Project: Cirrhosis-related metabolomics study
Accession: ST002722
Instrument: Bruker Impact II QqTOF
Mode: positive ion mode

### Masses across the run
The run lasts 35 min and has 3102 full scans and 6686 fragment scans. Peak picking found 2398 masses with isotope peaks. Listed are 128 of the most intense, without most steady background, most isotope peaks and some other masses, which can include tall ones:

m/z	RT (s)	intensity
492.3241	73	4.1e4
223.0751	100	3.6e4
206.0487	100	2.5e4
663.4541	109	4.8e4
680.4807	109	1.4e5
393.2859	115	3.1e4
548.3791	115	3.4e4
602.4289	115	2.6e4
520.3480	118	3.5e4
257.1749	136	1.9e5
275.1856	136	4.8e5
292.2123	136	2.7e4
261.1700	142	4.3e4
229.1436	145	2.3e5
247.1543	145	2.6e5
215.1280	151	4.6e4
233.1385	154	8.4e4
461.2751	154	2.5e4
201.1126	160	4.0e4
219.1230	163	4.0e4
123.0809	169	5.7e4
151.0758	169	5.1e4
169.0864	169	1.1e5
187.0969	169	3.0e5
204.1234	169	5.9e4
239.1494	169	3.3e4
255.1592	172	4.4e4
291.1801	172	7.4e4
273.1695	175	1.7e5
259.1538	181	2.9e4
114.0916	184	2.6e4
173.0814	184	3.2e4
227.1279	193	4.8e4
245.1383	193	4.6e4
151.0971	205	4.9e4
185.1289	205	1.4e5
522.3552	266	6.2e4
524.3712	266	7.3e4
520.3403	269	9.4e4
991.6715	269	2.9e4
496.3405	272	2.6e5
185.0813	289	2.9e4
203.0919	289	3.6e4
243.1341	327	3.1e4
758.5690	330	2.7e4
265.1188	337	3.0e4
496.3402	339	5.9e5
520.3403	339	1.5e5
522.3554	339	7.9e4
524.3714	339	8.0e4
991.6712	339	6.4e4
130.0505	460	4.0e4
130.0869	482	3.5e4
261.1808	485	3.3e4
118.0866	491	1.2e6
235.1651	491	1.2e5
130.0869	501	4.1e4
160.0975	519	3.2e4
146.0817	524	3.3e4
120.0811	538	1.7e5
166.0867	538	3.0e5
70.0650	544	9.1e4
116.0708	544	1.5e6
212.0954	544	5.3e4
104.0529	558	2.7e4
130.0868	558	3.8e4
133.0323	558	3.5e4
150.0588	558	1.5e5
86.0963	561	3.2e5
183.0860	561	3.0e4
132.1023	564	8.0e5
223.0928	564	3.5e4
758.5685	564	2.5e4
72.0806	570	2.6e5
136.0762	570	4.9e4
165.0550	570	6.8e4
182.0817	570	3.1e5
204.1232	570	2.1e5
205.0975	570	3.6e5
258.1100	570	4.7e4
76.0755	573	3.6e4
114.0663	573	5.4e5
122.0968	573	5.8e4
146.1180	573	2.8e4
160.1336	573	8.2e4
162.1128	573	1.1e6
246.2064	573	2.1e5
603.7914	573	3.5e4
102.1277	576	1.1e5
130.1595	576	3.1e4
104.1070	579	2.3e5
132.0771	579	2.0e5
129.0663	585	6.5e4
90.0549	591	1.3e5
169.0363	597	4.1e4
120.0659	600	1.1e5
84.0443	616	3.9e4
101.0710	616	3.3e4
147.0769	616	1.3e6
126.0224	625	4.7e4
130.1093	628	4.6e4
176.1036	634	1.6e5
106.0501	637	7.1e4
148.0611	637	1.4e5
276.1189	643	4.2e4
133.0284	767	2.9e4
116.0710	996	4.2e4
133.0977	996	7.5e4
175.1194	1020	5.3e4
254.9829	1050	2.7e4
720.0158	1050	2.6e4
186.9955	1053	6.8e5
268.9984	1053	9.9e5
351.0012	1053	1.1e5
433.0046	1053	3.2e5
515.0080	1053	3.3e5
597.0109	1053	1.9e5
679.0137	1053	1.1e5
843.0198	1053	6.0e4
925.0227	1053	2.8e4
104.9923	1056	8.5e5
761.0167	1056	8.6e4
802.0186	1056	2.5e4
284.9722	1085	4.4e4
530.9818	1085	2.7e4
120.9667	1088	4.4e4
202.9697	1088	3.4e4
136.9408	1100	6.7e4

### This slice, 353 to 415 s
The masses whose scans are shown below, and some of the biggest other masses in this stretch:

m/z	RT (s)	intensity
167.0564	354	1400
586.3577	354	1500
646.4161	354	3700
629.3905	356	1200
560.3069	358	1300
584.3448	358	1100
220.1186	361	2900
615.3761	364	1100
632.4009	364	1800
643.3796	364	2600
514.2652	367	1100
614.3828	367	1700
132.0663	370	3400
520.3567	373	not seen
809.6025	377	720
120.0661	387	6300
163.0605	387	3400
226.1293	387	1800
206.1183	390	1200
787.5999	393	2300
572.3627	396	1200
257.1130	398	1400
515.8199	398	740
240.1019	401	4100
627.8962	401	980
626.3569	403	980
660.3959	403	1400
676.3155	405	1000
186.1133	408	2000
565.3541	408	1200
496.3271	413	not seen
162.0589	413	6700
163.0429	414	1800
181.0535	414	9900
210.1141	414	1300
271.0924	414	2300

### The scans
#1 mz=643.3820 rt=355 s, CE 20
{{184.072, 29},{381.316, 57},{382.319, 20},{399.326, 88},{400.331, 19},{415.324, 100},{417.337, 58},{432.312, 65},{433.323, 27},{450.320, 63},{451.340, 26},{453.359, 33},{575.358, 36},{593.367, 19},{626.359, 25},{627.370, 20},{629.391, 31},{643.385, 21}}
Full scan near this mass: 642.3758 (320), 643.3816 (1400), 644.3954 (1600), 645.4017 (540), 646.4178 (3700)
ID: Ion C32H55N2O11+, likely [M+NH4]+ of C32H51NO11; structure open. A better scan would help confirm this. (p = 0.79).
Fragment ions: 643.385 = C32H55N2O11+ precursor | 626.359 = C32H52NO11+ (NH3 lost) | 593.367 = C28H53N2O11+ (C4H2 lost) | 575.358 = C28H51N2O10+ (C4H4O lost) | 450.320 = C26H44NO5+ (C6H11NO6 lost) | 433.323 = C29H41N2O+ | 432.312 = C26H42NO4+ | 415.324 = C27H43O3+
Candidates for C32H51NO11 [M+NH4]+, with the chance of each: 13% Glycochenodeoxycholic acid 3-glucuronide, CC(CCC(=O)NCC(=O)O)C1CCC2C3C(O)CC4CC(OC5OC(C(=O)O)C(O)C(O)C5O)CCC4(C)C3CCC12C | 5% CC(CCC(=O)NCC(=O)O)C1CCC2C3CCC4CC(OC5OC(C(=O)O)C(O)C(O)C5O)CCC4(C)C3CC(O)C12C (in silico) | 82% other

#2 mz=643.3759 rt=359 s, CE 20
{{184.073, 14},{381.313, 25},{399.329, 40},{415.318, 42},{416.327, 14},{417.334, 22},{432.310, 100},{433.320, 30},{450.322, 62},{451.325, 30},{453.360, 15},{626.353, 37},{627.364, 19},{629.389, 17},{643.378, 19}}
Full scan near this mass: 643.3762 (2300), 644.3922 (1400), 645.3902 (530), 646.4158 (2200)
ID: Best ion formula, uncertain: C32H55N2O11+. A better scan would help confirm this. (p = 0.73).
Fragment ions: 643.378 = C32H55N2O11+ precursor | 626.353 = C32H52NO11+ (NH3 lost) | 453.360 = C27H49O5+ (C5H6N2O6 lost) | 450.322 = C26H44NO5+ (C6H11NO6 lost) | 432.310 = C26H42NO4+ | 399.329 = C27H43O2+
Candidates for C32H51NO11 [M+NH4]+, with the chance of each: 11% Glycochenodeoxycholic acid 3-glucuronide, CC(CCC(=O)NCC(=O)O)C1CCC2C3C(O)CC4CC(OC5OC(C(=O)O)C(O)C(O)C5O)CCC4(C)C3CCC12C | 4% CC(CCC(=O)NCC(=O)O)C1CCC2C3CCC4CC(OC5OC(C(=O)O)C(O)C(O)C5O)CCC4(C)C3CC(O)C12C (in silico) | 85% other

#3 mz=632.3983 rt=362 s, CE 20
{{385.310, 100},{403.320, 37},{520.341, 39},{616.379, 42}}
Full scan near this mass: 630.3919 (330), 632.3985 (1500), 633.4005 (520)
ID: The ion is C32H58NO11+. This ion alone may not settle the call. (p = 0.91).
Fragment ions: 403.320 = C26H43O3+

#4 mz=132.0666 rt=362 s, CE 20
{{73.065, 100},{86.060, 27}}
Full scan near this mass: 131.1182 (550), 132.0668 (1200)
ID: Ion C5H10NO3+, likely [M+H]+ of C5H9NO3; structure open. (p = 0.96). Class: Carboxylic acids and derivatives.
Fragment ions: 86.060 = C4H8NO+ (CH2O2 lost) | 73.065 = C4H9O+ (CHNO2 lost)
Candidates for C5H9NO3 [M+H]+, with the chance of each: 18% N-acetylalanine, CC(=O)NC(C)C(=O)O | 6% 4-hydroxybut-2-enyl carbamate, NC(=O)OCC=CCO | 6% 4-hydroxyproline, O=C(O)C1CC(O)CN1 | 70% other

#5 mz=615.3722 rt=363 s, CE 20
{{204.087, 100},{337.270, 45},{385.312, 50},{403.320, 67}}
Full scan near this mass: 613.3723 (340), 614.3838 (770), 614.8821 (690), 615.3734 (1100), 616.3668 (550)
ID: The ion is C32H55O11+. A better scan would help confirm this. Some main peaks are unassigned, so the spectrum may be mixed.

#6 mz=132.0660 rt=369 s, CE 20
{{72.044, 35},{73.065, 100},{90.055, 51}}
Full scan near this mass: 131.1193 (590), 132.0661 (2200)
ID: Ion C5H10NO3+, likely [M+H]+ of C5H9NO3; structure open. (p = 0.96).
Fragment ions: 90.055 = C3H8NO2+ (C2H2O lost) | 73.065 = C4H9O+ (CHNO2 lost) | 72.044 = C3H6NO+ (C2H4O2 lost)
Candidates for C5H9NO3 [M+H]+, with the chance of each: 8% N-Acetyl-beta-alanine, CC(=O)NCCC(=O)O | 4% N-acetylalanine, CC(=O)NC(C)C(=O)O | 88% other

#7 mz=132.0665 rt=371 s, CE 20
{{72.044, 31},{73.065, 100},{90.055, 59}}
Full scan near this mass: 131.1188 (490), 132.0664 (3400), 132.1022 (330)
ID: Ion C5H10NO3+, likely [M+H]+ of C5H9NO3; structure open. (p = 0.96). Class: Carboxylic acids and derivatives.
Fragment ions: 90.055 = C3H8NO2+ (C2H2O lost) | 73.065 = C4H9O+ (CHNO2 lost) | 72.044 = C3H6NO+ (C2H4O2 lost)
Candidates for C5H9NO3 [M+H]+, with the chance of each: 8% N-Acetyl-beta-alanine, CC(=O)NCCC(=O)O | 4% N-acetylalanine, CC(=O)NC(C)C(=O)O | 88% other

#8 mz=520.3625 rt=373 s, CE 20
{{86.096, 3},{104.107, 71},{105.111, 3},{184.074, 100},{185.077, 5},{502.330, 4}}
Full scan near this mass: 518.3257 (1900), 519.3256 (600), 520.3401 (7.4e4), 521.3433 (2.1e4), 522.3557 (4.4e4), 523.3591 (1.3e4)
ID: Candidate ion formulas, none certain: C28H51NNaO6+ 0.15. Low-mass fragments fit 104.107 C5H14NO+.

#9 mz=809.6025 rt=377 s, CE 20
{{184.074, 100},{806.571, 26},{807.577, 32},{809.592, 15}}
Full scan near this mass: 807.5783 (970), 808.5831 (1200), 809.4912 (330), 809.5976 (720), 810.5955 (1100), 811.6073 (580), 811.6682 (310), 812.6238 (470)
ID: Tentatively the lipid PS 36:0 (C42H82NO10P, [M+NH4]+). (p = 0.58).
Fragment ions: 184.074 = C5H15NO4P+

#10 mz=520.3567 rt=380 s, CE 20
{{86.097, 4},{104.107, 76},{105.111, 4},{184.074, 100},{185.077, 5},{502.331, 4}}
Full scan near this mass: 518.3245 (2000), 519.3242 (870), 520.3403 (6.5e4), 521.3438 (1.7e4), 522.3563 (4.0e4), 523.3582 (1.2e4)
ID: Candidate ion formulas, none certain: C25H50N3O8+ 0.08. Low-mass fragments fit 104.107 C5H14NO+.

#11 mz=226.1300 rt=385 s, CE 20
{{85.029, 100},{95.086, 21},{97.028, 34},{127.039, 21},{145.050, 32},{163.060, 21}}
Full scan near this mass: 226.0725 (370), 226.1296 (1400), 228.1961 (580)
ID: [M+NH4]+ of C8H16O6; a weak lead is Eleutheroside C, CCOC1OC(CO)C(O)C(O)C1O or something close to it. (p = 0.57). Class: Organooxygen compounds. A better scan would help confirm this.
Fragment ions: 163.060 = C6H11O5+ | 145.050 = C6H9O4+ | 127.039 = C6H7O3+ | 97.028 = C5H5O2+ | 95.086 = C7H11+ | 85.029 = C4H5O2+

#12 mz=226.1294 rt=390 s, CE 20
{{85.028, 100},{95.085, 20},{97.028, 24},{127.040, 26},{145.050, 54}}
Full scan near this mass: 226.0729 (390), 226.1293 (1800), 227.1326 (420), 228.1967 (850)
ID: [M+NH4]+ of C8H16O6; a weak lead is Eleutheroside C, CCOC1OC(CO)C(O)C(O)C1O or something close to it. (p = 0.52).
Fragment ions: 145.050 = C6H9O4+ | 127.040 = C6H7O3+ | 97.028 = C5H5O2+ | 95.085 = C7H11+ | 85.028 = C4H5O2+

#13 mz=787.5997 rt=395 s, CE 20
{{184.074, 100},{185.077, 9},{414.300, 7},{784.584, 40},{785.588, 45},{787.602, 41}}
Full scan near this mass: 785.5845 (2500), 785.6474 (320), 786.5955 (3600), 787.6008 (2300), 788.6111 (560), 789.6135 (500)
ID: Best ion formula, uncertain: C44H85NO8P+. What was isolated is the M+1 isotope of that ion. (p = 0.77)

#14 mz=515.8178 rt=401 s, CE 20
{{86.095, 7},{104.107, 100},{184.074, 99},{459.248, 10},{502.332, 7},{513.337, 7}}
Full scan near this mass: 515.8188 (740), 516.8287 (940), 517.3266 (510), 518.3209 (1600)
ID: Low-mass fragments fit 104.107 C5H14NO+, 86.095 C5H12N+.

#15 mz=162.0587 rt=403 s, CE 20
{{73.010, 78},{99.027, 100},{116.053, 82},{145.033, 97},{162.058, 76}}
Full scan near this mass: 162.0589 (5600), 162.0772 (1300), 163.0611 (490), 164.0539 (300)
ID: [M+H]+ of C6H11NO2S; a weak lead is S-allyl-L-cysteine, C=CCSCC(N)C(=O)O or something close to it. (p = 0.69). Class: Carboxylic acids and derivatives.
Fragment ions: 162.058 = C6H12NO2S+ precursor | 145.033 = C6H9O2S+ (NH3 lost) | 116.053 = C5H10NS+ (CH2O2 lost) | 99.027 = C5H7S+ (CH5NO2 lost) | 73.010 = C3H5S+ (C3H7NO2 lost)
Candidates, with the chance of each: 25% S-allyl-L-cysteine, C=CCSCC(N)C(=O)O as [M+H]+ | 4% Fudosteine, NC(CSCCCO)C(=O)O as [M+H-H2O]+ | 71% other

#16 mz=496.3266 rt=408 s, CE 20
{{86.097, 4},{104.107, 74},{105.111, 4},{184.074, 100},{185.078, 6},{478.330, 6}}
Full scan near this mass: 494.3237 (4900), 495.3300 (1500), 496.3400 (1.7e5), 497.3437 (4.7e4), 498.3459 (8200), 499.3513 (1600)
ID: Candidate ion formulas, none certain: C25H47NNaO7+ 0.08. Low-mass fragments fit 104.107 C5H14NO+.

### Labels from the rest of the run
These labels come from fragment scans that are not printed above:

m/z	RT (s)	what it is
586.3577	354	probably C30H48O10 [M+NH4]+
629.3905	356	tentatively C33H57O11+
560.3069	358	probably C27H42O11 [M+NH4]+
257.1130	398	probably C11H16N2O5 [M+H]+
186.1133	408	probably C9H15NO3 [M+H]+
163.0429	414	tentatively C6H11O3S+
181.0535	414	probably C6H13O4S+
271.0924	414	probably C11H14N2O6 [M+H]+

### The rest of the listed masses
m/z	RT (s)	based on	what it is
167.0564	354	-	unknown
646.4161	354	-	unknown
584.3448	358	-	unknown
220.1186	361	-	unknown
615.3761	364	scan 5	probably C32H55O11+ (the spectrum may be mixed)
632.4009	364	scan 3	probably C32H58NO11+
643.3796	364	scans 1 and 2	probably C32H51NO11 [M+NH4]+
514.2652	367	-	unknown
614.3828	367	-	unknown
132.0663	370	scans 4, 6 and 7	probably C5H9NO3 [M+H]+
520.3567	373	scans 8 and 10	unknown
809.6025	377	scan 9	tentatively PS 36:0, C42H82NO10P [M+NH4]+
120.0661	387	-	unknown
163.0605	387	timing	probably an in-source fragment of the molecule that gives 226.1293 (tentatively Eleutheroside C or an isomer)
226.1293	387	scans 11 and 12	tentatively Eleutheroside C or an isomer, C8H16O6 [M+NH4]+
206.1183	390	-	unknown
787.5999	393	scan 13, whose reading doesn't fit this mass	unknown
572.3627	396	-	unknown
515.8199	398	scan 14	unknown
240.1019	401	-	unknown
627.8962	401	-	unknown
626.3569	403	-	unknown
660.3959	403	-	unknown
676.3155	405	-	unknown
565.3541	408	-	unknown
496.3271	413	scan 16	unknown
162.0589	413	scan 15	tentatively S-allyl-L-cysteine or an isomer, C6H11NO2S [M+H]+
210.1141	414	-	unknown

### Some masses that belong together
- At 387 s, 2 masses probably come from one molecule, tentatively Eleutheroside C or an isomer (C8H16O6): 226.1293 [M+NH4]+ and 163.0605 fragment.